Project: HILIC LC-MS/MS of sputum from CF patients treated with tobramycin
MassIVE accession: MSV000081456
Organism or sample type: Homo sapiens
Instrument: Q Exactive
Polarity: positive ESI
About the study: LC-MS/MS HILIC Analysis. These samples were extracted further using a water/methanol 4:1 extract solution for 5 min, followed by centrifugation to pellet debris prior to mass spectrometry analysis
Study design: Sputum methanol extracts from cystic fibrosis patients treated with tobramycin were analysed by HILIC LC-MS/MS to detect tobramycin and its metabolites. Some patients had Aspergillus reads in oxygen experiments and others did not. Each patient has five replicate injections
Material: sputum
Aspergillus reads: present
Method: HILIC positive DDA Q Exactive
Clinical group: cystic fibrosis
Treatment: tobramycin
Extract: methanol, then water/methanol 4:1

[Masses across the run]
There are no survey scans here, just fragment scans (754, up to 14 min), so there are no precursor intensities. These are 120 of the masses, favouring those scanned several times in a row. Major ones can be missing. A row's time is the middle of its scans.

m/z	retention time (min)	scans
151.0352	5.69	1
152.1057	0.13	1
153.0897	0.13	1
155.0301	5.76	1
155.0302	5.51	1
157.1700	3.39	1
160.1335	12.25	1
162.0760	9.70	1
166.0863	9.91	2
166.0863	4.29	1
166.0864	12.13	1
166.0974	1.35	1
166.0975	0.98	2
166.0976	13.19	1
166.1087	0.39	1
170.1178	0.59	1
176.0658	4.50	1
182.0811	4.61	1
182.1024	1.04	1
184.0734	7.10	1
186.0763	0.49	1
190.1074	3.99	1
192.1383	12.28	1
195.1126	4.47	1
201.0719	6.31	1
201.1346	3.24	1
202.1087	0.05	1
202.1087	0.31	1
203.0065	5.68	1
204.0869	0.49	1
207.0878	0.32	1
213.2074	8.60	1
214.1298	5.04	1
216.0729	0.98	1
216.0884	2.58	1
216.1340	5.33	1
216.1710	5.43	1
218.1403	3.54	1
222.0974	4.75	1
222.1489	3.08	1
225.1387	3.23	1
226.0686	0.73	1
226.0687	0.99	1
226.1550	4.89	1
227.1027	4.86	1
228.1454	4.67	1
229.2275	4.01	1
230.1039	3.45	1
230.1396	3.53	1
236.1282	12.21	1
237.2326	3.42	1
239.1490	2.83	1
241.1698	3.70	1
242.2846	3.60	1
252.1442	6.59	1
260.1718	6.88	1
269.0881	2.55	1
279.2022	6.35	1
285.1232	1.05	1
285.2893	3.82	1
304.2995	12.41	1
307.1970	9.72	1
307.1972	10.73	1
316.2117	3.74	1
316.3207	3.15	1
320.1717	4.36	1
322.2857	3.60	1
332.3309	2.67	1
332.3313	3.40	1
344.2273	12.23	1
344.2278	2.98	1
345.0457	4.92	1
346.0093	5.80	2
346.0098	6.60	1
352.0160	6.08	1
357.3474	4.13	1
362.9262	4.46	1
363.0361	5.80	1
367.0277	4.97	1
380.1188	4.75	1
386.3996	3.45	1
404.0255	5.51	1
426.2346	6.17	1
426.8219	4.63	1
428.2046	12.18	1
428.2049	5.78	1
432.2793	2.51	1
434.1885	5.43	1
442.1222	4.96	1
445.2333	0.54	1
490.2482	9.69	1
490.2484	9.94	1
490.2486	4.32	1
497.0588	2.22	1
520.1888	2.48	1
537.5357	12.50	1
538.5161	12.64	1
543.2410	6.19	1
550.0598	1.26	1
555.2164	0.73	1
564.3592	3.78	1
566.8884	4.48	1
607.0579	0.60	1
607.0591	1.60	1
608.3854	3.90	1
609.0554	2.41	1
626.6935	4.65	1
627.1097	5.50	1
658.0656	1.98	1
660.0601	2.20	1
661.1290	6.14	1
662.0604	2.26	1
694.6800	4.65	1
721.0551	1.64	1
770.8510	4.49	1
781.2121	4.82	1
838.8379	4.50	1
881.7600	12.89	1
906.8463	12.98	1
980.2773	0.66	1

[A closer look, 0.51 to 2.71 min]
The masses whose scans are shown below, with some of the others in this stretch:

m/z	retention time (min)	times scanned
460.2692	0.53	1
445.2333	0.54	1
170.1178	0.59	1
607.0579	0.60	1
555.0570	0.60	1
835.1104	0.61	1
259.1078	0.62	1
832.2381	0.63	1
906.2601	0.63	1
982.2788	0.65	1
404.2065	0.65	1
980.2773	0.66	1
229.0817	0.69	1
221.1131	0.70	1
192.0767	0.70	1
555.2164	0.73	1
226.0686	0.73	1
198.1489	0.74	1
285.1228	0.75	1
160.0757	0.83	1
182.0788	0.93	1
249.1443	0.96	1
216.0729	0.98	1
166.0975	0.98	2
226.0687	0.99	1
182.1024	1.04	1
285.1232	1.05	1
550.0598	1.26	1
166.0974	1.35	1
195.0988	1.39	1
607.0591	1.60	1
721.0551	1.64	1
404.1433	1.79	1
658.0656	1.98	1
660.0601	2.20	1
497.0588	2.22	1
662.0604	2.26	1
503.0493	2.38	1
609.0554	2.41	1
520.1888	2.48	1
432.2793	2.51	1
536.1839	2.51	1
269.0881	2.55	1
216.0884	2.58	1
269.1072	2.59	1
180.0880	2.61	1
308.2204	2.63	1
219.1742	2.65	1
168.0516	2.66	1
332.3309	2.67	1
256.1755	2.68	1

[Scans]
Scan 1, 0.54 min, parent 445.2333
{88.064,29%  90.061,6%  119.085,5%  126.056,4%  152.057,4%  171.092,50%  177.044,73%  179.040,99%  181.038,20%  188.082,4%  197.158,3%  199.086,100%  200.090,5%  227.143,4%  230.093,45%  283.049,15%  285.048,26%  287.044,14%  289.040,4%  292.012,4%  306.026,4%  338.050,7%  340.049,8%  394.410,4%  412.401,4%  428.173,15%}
Small ions: 171.092 C11H11N2+, 119.085 C9H11+. No formula scored well. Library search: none.

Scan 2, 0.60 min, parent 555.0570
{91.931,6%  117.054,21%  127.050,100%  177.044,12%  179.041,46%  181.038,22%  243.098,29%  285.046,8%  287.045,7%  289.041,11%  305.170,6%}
Small ions: 127.050 C5H7N2O2+, 117.054 C5H9O3+. No formula scored well. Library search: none.

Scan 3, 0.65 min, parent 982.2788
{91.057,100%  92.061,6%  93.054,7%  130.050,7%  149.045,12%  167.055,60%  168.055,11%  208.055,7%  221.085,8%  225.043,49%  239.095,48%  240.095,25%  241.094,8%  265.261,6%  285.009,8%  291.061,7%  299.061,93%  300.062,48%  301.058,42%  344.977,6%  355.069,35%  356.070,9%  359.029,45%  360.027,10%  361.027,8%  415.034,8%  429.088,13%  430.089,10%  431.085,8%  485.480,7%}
Reads as siloxane background ion.

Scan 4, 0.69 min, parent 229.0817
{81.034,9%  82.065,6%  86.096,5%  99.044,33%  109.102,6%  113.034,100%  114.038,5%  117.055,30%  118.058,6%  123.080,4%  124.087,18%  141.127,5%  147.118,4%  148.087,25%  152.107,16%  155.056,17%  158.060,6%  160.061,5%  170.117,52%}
[M+H]+ of C9H12N2O5; best candidate, uncertain: deoxyuridine, O=c1ccn(C2CC(O)C(CO)O2)c(=O)[nH]1.
Ranked candidates for C9H12N2O5 [M+H]+:
  deoxyuridine, O=c1ccn(C2CC(O)C(CO)O2)c(=O)[nH]1 (0.57)
  O=C1C=NN(C2CC(O)C(CO)O2)C(=O)C1 (0.06)
  O=Cc1cn(C2CC(O)C(CO)O2)c(=O)[nH]1 (0.03)
  other (0.34)
Peaks:
  160.061 C6H10NO4+
  123.080 C8H11O+
  117.055 C5H9O3+
  113.034 C4H5N2O2+
  109.102 C8H13+
  99.044 C5H7O2+
  82.065 C5H8N+
  81.034 C5H5O+

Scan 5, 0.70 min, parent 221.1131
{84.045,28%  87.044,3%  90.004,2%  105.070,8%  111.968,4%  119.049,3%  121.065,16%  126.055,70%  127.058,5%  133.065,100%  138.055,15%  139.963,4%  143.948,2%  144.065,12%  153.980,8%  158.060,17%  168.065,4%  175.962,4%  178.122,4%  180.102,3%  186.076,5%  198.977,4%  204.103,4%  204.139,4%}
Ion formula probably C8H17N2O5+.

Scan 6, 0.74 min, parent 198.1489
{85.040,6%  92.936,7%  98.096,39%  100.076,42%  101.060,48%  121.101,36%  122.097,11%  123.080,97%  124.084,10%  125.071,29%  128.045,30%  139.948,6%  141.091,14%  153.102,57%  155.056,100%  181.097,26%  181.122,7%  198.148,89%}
Ion formula C11H20NO2+; adduct and structure open.
Peaks:
  198.148 C11H20NO2+ (precursor)
  181.122 C11H17O2+
  141.091 C8H13O2+
  123.080 C8H11O+
  122.097 C8H12N+
  121.101 C9H13+
  101.060 C5H9O2+
  100.076 C5H10NO+
  98.096 C6H12N+

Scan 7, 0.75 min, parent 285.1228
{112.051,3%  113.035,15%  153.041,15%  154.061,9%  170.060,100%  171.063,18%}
Small ions: 113.035 C4H5N2O2+. Candidate ion formulas, none certain: C16H17N2O3+, score 0.20. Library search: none.

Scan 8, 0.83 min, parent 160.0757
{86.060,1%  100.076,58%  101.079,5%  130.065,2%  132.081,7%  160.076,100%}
Ion formula C10H10NO+; adduct and structure open.

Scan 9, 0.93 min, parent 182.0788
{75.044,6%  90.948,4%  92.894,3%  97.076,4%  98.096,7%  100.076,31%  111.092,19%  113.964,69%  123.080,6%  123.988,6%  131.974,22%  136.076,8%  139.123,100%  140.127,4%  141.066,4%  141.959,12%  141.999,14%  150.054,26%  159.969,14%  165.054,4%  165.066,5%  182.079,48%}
Small ions: 100.076 C5H10NO+, 98.096 C6H12N+, 75.044 C3H7O2+. No formula scored well. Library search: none.

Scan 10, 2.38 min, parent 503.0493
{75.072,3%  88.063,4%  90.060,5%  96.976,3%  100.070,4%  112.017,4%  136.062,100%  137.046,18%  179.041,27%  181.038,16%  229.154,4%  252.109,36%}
Small ions: 137.046 C5H5N4O+, 136.062 C5H6N5+. Commonly read as 136.062 (protonated adenine), though other structures fit. No formula scored well. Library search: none.

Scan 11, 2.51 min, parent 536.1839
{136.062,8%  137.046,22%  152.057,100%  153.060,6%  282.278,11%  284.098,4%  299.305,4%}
Small ions: 137.046 C5H5N4O+, 136.062 C5H6N5+. No formula scored well. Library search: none.

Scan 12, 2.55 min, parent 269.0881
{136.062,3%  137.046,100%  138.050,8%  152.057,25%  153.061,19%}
Likely Inosine, O=c1nc[nH]c2c1ncn2C1OC(CO)C(O)C1O (C10H12N4O5, [M+H]+). Likely class: Purine nucleosides.
Ranked candidates for C10H12N4O5 [M+H]+:
  Inosine, O=c1nc[nH]c2c1ncn2C1OC(CO)C(O)C1O (0.79)
  Allopurinol riboside, OCC1OC(n2ncc3c(O)ncnc32)C(O)C1O (0.04)
  other (0.17)
Peaks:
  137.046 C5H5N4O+

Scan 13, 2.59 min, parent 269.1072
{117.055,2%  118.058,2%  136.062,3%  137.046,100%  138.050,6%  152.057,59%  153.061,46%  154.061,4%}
[M+H]+ of C10H13N5O4; a weak lead is Adenosine, Nc1ncnc2c1ncn2C1OC(CO)C(O)C1O or something close to it. The selected precursor is its M+1 isotope peak.

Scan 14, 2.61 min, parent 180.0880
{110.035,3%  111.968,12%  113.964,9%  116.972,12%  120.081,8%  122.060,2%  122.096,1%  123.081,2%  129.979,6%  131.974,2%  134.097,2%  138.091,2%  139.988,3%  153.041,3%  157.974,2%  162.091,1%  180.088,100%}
Ion formula probably C7H10N5O+. The call may need more than this one scan.

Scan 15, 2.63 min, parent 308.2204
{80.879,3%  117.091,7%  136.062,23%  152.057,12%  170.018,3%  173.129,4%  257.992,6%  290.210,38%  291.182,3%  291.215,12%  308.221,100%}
Losses from the precursor: H2O to 290.210. Small ions: 173.129 C8H17N2O2+, 136.062 C5H6N5+, 117.091 C6H13O2+. Commonly read as 136.062 (protonated adenine), though other structures fit. No formula scored well. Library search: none.

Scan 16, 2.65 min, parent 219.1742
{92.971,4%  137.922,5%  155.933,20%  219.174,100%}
Ion formula probably C15H23O+. This scan alone may not settle the call.

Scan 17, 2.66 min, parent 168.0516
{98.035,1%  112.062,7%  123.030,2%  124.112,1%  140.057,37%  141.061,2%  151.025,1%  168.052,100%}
Likely 8-Hydroxy-guanine, Nc1nc(=O)c2[nH]c(=O)[nH]c2[nH]1 (C5H5N5O2, [M+H]+). Likely class: Imidazopyrimidines.
Ranked candidates for C5H5N5O2 [M+H]+:
  8-Hydroxy-guanine, Nc1nc(=O)c2[nH]c(=O)[nH]c2[nH]1 (0.86)
  other (0.14)
Peaks:
  168.052 C5H6N5O2+ (precursor)
  123.030 C4H3N4O+

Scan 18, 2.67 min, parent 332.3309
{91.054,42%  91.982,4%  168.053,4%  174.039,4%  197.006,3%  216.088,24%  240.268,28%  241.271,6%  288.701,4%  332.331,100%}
[M]+ of C23H42N; a weak lead is Benzyl-dimethyl-tetradecylammonium, CCCCCCCCCCCCCC[N+](C)(C)Cc1ccccc1 or something close to it. This scan alone may not settle the call.
Peaks:
  332.331 C23H42N+ (precursor)
  240.268 C16H34N+
  91.054 C7H7+

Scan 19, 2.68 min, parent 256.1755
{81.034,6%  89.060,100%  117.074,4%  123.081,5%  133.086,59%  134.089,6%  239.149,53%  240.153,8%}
Likely pentaethylene glycol, OCCOCCOCCOCCOCCO or a close isomer (C10H22O6, [M+NH4]+).
Ranked candidates for C10H22O6 [M+NH4]+:
  pentaethylene glycol, OCCOCCOCCOCCOCCO (0.45)
  other (0.55)
Peaks:
  239.149 C10H23O6+
  133.086 C6H13O3+
  123.081 C8H11O+
  89.060 C4H9O2+
  81.034 C5H5O+

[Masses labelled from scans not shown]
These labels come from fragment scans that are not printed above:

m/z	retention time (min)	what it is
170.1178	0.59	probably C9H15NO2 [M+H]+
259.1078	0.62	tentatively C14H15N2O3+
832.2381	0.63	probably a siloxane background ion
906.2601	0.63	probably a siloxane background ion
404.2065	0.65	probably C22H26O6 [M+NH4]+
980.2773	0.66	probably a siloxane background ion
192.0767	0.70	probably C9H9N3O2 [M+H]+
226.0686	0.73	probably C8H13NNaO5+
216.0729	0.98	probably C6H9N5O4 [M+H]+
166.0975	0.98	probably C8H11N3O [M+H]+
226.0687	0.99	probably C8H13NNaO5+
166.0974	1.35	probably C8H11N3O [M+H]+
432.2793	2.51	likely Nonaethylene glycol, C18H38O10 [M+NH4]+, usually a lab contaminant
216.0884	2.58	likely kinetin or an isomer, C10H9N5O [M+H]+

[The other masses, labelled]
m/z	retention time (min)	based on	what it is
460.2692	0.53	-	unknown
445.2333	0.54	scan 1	unknown
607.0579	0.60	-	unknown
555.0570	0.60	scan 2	unknown
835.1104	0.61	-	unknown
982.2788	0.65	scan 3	probably a siloxane background ion
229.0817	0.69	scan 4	tentatively deoxyuridine, C9H12N2O5 [M+H]+
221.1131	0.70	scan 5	tentatively C8H17N2O5+
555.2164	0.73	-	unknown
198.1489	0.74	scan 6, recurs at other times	C11H20NO2+ (perhaps background, or a peak's tail)
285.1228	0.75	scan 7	unknown
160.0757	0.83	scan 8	probably C10H10NO+
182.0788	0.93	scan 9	unknown
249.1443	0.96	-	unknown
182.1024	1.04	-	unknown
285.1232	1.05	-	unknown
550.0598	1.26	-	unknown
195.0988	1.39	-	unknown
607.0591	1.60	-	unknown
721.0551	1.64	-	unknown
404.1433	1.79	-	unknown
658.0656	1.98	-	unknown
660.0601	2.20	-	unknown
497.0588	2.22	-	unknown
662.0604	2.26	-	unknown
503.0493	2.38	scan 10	unknown
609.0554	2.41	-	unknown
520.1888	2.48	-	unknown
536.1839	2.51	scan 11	unknown
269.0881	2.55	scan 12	likely Inosine, C10H12N4O5 [M+H]+
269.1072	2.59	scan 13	perhaps an isotope peak of C10H14N5O4+
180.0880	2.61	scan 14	tentatively C7H10N5O+
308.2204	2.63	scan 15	unknown
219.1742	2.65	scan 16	tentatively C15H23O+
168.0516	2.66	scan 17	likely 8-Hydroxy-guanine, C5H5N5O2 [M+H]+
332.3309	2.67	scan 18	tentatively Benzyl-dimethyl-tetradecylammonium or an isomer, C23H42N [M]+, usually a lab contaminant
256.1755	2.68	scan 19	likely pentaethylene glycol or an isomer, C10H22O6 [M+NH4]+, usually a lab contaminant